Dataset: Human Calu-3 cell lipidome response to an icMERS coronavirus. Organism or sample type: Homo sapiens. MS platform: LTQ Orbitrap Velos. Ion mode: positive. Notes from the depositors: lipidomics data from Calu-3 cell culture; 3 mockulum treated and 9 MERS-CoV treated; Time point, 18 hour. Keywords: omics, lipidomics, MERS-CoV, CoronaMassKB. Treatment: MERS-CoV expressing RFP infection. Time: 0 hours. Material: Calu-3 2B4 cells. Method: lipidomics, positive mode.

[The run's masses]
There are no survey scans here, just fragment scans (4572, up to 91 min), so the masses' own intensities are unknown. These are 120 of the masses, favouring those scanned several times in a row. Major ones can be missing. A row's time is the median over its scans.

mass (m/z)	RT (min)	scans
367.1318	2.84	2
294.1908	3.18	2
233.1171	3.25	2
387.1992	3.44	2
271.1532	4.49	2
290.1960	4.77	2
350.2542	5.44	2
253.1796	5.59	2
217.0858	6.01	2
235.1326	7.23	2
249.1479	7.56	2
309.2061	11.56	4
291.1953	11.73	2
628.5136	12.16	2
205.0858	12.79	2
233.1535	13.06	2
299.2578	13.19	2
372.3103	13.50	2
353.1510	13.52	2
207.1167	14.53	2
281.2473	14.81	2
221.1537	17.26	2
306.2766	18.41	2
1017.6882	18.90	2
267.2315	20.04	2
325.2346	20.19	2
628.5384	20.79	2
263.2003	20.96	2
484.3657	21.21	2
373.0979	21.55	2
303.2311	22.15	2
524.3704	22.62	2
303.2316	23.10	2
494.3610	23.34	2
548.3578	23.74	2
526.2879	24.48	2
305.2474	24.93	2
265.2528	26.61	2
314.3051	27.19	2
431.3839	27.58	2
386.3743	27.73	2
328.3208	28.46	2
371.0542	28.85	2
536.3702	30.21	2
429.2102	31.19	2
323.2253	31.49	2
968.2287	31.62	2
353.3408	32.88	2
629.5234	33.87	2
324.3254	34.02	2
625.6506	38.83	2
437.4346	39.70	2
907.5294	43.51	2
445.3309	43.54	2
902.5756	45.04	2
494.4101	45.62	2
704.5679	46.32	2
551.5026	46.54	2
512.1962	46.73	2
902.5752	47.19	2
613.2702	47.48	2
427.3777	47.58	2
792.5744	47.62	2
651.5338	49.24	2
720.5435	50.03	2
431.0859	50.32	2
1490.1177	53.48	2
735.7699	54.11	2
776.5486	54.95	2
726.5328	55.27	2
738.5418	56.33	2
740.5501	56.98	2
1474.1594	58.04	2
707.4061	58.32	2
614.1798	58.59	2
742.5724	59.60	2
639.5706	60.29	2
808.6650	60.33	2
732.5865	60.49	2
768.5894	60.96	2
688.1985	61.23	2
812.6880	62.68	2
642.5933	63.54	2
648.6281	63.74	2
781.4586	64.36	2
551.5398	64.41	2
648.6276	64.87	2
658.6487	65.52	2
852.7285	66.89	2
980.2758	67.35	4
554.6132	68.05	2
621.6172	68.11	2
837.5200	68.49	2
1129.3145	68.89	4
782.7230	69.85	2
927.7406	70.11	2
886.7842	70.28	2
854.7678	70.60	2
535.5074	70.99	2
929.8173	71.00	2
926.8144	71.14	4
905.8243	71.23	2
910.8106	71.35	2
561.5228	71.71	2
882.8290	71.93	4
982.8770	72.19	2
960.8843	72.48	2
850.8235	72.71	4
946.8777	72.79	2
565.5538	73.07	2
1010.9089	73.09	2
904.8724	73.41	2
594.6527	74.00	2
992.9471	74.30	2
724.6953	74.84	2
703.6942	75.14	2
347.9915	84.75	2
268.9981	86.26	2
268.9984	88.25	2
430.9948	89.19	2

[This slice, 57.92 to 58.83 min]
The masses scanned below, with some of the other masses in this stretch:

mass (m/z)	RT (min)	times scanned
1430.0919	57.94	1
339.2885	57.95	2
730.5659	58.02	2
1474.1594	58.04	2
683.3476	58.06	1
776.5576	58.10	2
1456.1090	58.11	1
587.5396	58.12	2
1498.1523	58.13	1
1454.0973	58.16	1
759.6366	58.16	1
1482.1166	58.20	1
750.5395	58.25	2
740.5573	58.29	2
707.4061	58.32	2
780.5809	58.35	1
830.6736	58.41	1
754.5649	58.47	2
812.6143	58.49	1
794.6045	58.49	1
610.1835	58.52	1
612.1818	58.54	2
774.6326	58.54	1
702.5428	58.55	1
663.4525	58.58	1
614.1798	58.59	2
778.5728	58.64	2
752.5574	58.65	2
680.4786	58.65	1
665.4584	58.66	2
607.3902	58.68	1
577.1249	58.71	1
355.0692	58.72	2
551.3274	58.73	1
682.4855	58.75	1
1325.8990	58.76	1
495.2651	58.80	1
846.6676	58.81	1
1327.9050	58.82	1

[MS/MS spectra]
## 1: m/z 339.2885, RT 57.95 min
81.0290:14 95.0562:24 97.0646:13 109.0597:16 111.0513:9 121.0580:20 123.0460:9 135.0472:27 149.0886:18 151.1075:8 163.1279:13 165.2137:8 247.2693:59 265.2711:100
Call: Composition C21H39O3+; not identified further. This scan alone may not settle the call.

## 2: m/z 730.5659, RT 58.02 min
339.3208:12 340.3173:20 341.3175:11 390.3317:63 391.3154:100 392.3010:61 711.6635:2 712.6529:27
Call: Ion formula probably C41H79NO7P+. The selected precursor is its M+2 isotope peak.

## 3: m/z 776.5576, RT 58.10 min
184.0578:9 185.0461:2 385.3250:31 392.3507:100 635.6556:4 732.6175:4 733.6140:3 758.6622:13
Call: A weak lead: PE 40:5, C45H80NO8P, [M+H-H2O]+. Estimated probability 0.58.
Peak formulas, by exact mass:
392.3507 C25H46NO2+

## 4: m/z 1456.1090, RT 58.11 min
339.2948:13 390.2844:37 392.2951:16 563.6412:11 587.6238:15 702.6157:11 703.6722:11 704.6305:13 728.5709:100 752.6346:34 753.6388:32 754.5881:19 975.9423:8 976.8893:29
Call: Ion formula probably C82H157N2O14P2+. This ion alone may not settle the call. Much of the strong signal is not assigned to this ion.

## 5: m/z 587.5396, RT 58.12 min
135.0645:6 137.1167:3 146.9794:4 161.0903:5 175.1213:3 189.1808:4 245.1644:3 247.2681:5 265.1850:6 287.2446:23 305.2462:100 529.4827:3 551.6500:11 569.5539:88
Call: Ion formula probably C39H71O3+. This scan alone may not settle the call. Much of the strong signal is not assigned to this ion.

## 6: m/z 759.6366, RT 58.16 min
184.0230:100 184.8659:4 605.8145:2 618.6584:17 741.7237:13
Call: Ion formula probably C43H88N2O6P+. This scan alone may not settle the call.

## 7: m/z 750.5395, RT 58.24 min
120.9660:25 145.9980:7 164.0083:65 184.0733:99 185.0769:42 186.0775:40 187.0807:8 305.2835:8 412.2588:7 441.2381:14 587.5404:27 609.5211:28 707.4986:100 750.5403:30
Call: Ion formula probably C41H78NNaO7P+. Estimated probability 0.89. Likely class: Glycerophospholipids. This scan alone may not settle the call.
Peak formulas, by exact mass:
750.5403 C41H78NNaO7P+ (precursor)
707.4986 C39H73NaO7P+
609.5211 C39H70NaO3+
587.5404 C39H71O3+
412.2588 C20H40NNaO4P+
305.2835 C21H37O+
164.0083 C2H8NNaO4P+
145.9980 C2H6NNaO3P+

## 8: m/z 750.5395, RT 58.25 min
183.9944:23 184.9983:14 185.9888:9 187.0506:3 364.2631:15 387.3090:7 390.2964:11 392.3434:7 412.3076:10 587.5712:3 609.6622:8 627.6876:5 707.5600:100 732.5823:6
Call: Ion formula probably C41H78NNaO7P+. This scan alone may not settle the call.

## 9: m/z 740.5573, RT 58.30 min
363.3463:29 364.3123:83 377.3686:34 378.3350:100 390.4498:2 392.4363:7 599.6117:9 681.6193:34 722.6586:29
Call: Composition C42H79NO7P+; not identified further. This scan alone may not settle the call. Estimated probability 0.90.
Peak formulas, by exact mass:
378.3350 C24H44NO2+

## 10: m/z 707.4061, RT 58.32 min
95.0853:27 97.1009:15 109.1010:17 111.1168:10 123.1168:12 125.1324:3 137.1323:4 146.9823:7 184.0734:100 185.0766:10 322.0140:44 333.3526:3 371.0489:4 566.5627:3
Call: Small ions: 123.1168 C9H15+, 111.1168 C8H15+, 109.1010 C8H13+, 97.1009 C7H13+, 95.0853 C7H11+. No confident formula. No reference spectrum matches.

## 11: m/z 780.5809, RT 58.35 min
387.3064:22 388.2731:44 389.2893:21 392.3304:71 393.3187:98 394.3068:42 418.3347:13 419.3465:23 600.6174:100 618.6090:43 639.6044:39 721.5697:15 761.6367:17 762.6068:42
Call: Ion formula probably C45H81NO7P+. The selected precursor is its M+2 isotope peak. Estimated probability 0.66.

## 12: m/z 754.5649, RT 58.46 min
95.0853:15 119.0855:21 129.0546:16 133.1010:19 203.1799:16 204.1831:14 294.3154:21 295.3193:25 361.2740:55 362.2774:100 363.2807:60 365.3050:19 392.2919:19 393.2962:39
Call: Small ions: 133.1010 C10H13+, 129.0546 C6H9O3+, 119.0855 C9H11+, 95.0853 C7H11+. No confident formula. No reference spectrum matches.

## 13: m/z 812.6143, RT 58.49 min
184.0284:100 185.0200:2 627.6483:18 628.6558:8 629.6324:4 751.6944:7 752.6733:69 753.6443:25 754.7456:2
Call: Ion formula probably C46H87NO8P+. This scan alone may not settle the call.

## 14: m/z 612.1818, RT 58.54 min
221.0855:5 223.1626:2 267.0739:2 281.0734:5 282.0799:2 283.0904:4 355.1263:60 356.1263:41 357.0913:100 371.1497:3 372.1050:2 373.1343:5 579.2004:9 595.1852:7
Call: Likely siloxane background ion. This scan alone may not settle the call. Estimated probability 0.93.

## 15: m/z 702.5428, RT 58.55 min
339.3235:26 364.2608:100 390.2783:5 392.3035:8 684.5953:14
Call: Ion formula probably C39H77NO7P+. Estimated probability 0.85.
Peak formulas, by exact mass:
364.2608 C18H39NO4P+

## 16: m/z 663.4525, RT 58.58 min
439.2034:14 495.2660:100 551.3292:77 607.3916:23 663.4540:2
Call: Likely Tris(2,4-di-tert-butylphenyl)phosphate, CC(C)(C)c1ccc(OP(=O)(Oc2ccc(C(C)(C)C)cc2C(C)(C)C)Oc2ccc(C(C)(C)C)cc2C(C)(C)C)c(C(C)(C)C)c1 or a close isomer (C42H63O4P, [M+H]+). Estimated probability 0.75.
Peak formulas, by exact mass:
663.4540 C42H64O4P+ (precursor)
607.3916 C38H56O4P+
551.3292 C34H48O4P+
495.2660 C30H40O4P+
439.2034 C26H32O4P+
Ranked candidates for C42H63O4P [M+H]+:
Tris(2,4-di-tert-butylphenyl)phosphate, CC(C)(C)c1ccc(OP(=O)(Oc2ccc(C(C)(C)C)cc2C(C)(C)C)Oc2ccc(C(C)(C)C)cc2C(C)(C)C)c(C(C)(C)C)c1 (0.40)
tris(3,5-ditert-butylphenyl) phosphate, CC(C)(C)c1cc(OP(=O)(Oc2cc(C(C)(C)C)cc(C(C)(C)C)c2)Oc2cc(C(C)(C)C)cc(C(C)(C)C)c2)cc(C(C)(C)C)c1 (0.04)
none of these (0.56)

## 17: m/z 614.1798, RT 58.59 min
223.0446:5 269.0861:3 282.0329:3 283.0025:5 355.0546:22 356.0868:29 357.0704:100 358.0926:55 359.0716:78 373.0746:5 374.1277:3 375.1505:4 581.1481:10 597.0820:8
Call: Candidate ion formulas, none certain: C29H32N3O10S+ 0.10. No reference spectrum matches.

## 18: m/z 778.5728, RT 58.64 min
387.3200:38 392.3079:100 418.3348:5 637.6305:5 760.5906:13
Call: Composition C45H81NO7P+; not identified further. This scan alone may not settle the call. Estimated probability 0.98.

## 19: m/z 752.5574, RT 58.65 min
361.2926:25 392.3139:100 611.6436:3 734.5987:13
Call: Composition C43H79NO7P+; not identified further. This scan alone may not settle the call.

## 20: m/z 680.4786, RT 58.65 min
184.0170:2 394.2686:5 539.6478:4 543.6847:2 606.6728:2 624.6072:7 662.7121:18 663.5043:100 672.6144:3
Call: Ion formula probably C42H67NO4P+. This ion alone may not settle the call. Much of the strong signal is not assigned to this ion.

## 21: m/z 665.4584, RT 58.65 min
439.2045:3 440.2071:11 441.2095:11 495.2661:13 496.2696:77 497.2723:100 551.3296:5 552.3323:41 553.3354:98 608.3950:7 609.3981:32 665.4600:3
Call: Ion formula probably C42H64O4P+. The selected precursor is its M+2 isotope peak.

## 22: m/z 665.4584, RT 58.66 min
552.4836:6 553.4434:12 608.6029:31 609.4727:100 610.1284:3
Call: Ion formula probably C42H64O4P+. The selected precursor is its M+2 isotope peak.

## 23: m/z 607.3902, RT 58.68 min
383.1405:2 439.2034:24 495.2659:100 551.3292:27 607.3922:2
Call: C38H56O4P+; most likely C38H55O4P as [M+H]+. No structure assigned. Estimated probability 0.88.
Peak formulas, by exact mass:
607.3922 C38H56O4P+ (precursor)
551.3292 C34H48O4P+
495.2659 C30H40O4P+
439.2034 C26H32O4P+
Ranked candidates for C38H55O4P [M+H]+:
CC(C)(C)c1ccc(OP(=O)(Oc2ccc(C(C)(C)C)cc2C(C)(C)C)Oc2ccc(C(C)(C)C)cc2C(C)(C)C)cc1 (in silico) (0.16)
(2-tert-butylphenyl) bis(2,4-ditert-butylphenyl) phosphate, CC(C)(C)c1ccc(OP(=O)(Oc2ccccc2C(C)(C)C)Oc2ccc(C(C)(C)C)cc2C(C)(C)C)c(C(C)(C)C)c1 (0.04)
none of these (0.80)

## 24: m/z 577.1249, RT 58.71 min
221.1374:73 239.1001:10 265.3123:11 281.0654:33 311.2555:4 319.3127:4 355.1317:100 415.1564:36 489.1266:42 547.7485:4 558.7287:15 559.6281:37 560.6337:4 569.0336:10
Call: Likely siloxane background ion. This scan alone may not settle the call. Estimated probability 0.93.

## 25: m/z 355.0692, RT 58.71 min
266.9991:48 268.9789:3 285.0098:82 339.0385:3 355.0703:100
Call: Likely siloxane background ion. Estimated probability 0.95.

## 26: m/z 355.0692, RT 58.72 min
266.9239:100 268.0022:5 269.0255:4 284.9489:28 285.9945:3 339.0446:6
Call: Likely siloxane background ion. This scan alone may not settle the call. Estimated probability 0.93.

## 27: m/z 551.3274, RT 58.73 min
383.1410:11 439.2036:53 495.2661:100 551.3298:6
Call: C34H48O4P+; most likely C34H47O4P as [M+H]+. No structure assigned. Estimated probability 0.75.
Peak formulas, by exact mass:
551.3298 C34H48O4P+ (precursor)
495.2661 C30H40O4P+
439.2036 C26H32O4P+
383.1410 C22H24O4P+
Ranked candidates for C34H47O4P [M+H]+:
bis(2,4-ditert-butylphenyl) phenyl phosphate, CC(C)(C)c1ccc(OP(=O)(Oc2ccccc2)Oc2ccc(C(C)(C)C)cc2C(C)(C)C)c(C(C)(C)C)c1 (0.28)
CC(C)(C)c1ccc(OP(=O)(Oc2ccc(C(C)(C)C)cc2)Oc2ccc(C(C)(C)C)cc2C(C)(C)C)cc1 (in silico) (0.03)
none of these (0.69)

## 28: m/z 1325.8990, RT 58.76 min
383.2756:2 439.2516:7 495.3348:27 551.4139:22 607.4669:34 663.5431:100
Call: Ion formula probably C84H127O8P2+. This ion alone may not settle the call. Much of the strong signal is not assigned to this ion.

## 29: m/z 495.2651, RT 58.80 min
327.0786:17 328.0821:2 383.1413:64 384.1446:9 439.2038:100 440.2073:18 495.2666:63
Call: Tentatively tris(4-tert-butylphenyl) phosphate, CC(C)(C)c1ccc(OP(=O)(Oc2ccc(C(C)(C)C)cc2)Oc2ccc(C(C)(C)C)cc2)cc1 (C30H39O4P, [M+H]+). Estimated probability 0.54.
Peak formulas, by exact mass:
495.2666 C30H40O4P+ (precursor)
439.2038 C26H32O4P+
383.1413 C22H24O4P+
327.0786 C18H16O4P+
Ranked candidates for C30H39O4P [M+H]+:
tris(4-tert-butylphenyl) phosphate, CC(C)(C)c1ccc(OP(=O)(Oc2ccc(C(C)(C)C)cc2)Oc2ccc(C(C)(C)C)cc2)cc1 (0.54)
Tris(tert-butylphenyl) phosphate, CC(C)(C)c1ccccc1OP(=O)(Oc1ccccc1C(C)(C)C)Oc1ccccc1C(C)(C)C (0.09)
tris[4-(2-methylpropyl)phenyl] phosphate, CC(C)Cc1ccc(OP(=O)(Oc2ccc(CC(C)C)cc2)Oc2ccc(CC(C)C)cc2)cc1 (0.06)
none of these (0.31)

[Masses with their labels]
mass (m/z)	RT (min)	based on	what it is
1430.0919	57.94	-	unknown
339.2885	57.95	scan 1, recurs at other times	probably C21H39O3+ (perhaps background, or a peak's tail)
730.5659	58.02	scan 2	perhaps an isotope peak of C41H79NO7P+
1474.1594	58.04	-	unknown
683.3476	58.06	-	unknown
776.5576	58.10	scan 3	tentatively PE 40:5, C45H80NO8P [M+H-H2O]+
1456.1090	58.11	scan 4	tentatively C82H157N2O14P2+ (the spectrum may be mixed)
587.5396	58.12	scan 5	tentatively C39H71O3+ (the spectrum may be mixed)
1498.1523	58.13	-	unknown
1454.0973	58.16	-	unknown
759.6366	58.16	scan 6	tentatively C43H88N2O6P+
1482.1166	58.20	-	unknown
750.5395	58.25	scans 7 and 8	tentatively C41H78NNaO7P+
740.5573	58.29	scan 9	probably C42H79NO7P+
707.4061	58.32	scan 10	unknown
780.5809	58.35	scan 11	perhaps an isotope peak of C45H81NO7P+
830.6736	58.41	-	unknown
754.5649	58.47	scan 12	unknown
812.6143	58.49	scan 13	tentatively C46H87NO8P+
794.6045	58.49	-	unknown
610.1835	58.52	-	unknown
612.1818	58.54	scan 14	probably a siloxane background ion
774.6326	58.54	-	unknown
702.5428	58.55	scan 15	tentatively C39H77NO7P+
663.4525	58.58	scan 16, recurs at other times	likely Tris(2,4-di-tert-butylphenyl)phosphate or an isomer, C42H63O4P [M+H]+, usually a lab contaminant (perhaps background, or a peak's tail)
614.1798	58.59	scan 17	unknown
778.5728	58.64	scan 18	probably C45H81NO7P+
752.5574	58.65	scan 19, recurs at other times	probably C43H79NO7P+ (perhaps background, or a peak's tail)
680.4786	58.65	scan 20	tentatively C42H67NO4P+ (the spectrum may be mixed)
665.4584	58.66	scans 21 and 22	perhaps an isotope peak of C42H64O4P+
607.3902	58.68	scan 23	probably C38H55O4P [M+H]+
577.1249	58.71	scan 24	probably a siloxane background ion
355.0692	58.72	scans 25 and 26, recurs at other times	probably a siloxane background ion (perhaps background, or a peak's tail)
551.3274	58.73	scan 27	probably C34H47O4P [M+H]+
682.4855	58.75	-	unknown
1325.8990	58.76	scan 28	tentatively C84H127O8P2+ (the spectrum may be mixed)
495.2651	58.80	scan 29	tentatively tris(4-tert-butylphenyl) phosphate, C30H39O4P [M+H]+, usually a lab contaminant
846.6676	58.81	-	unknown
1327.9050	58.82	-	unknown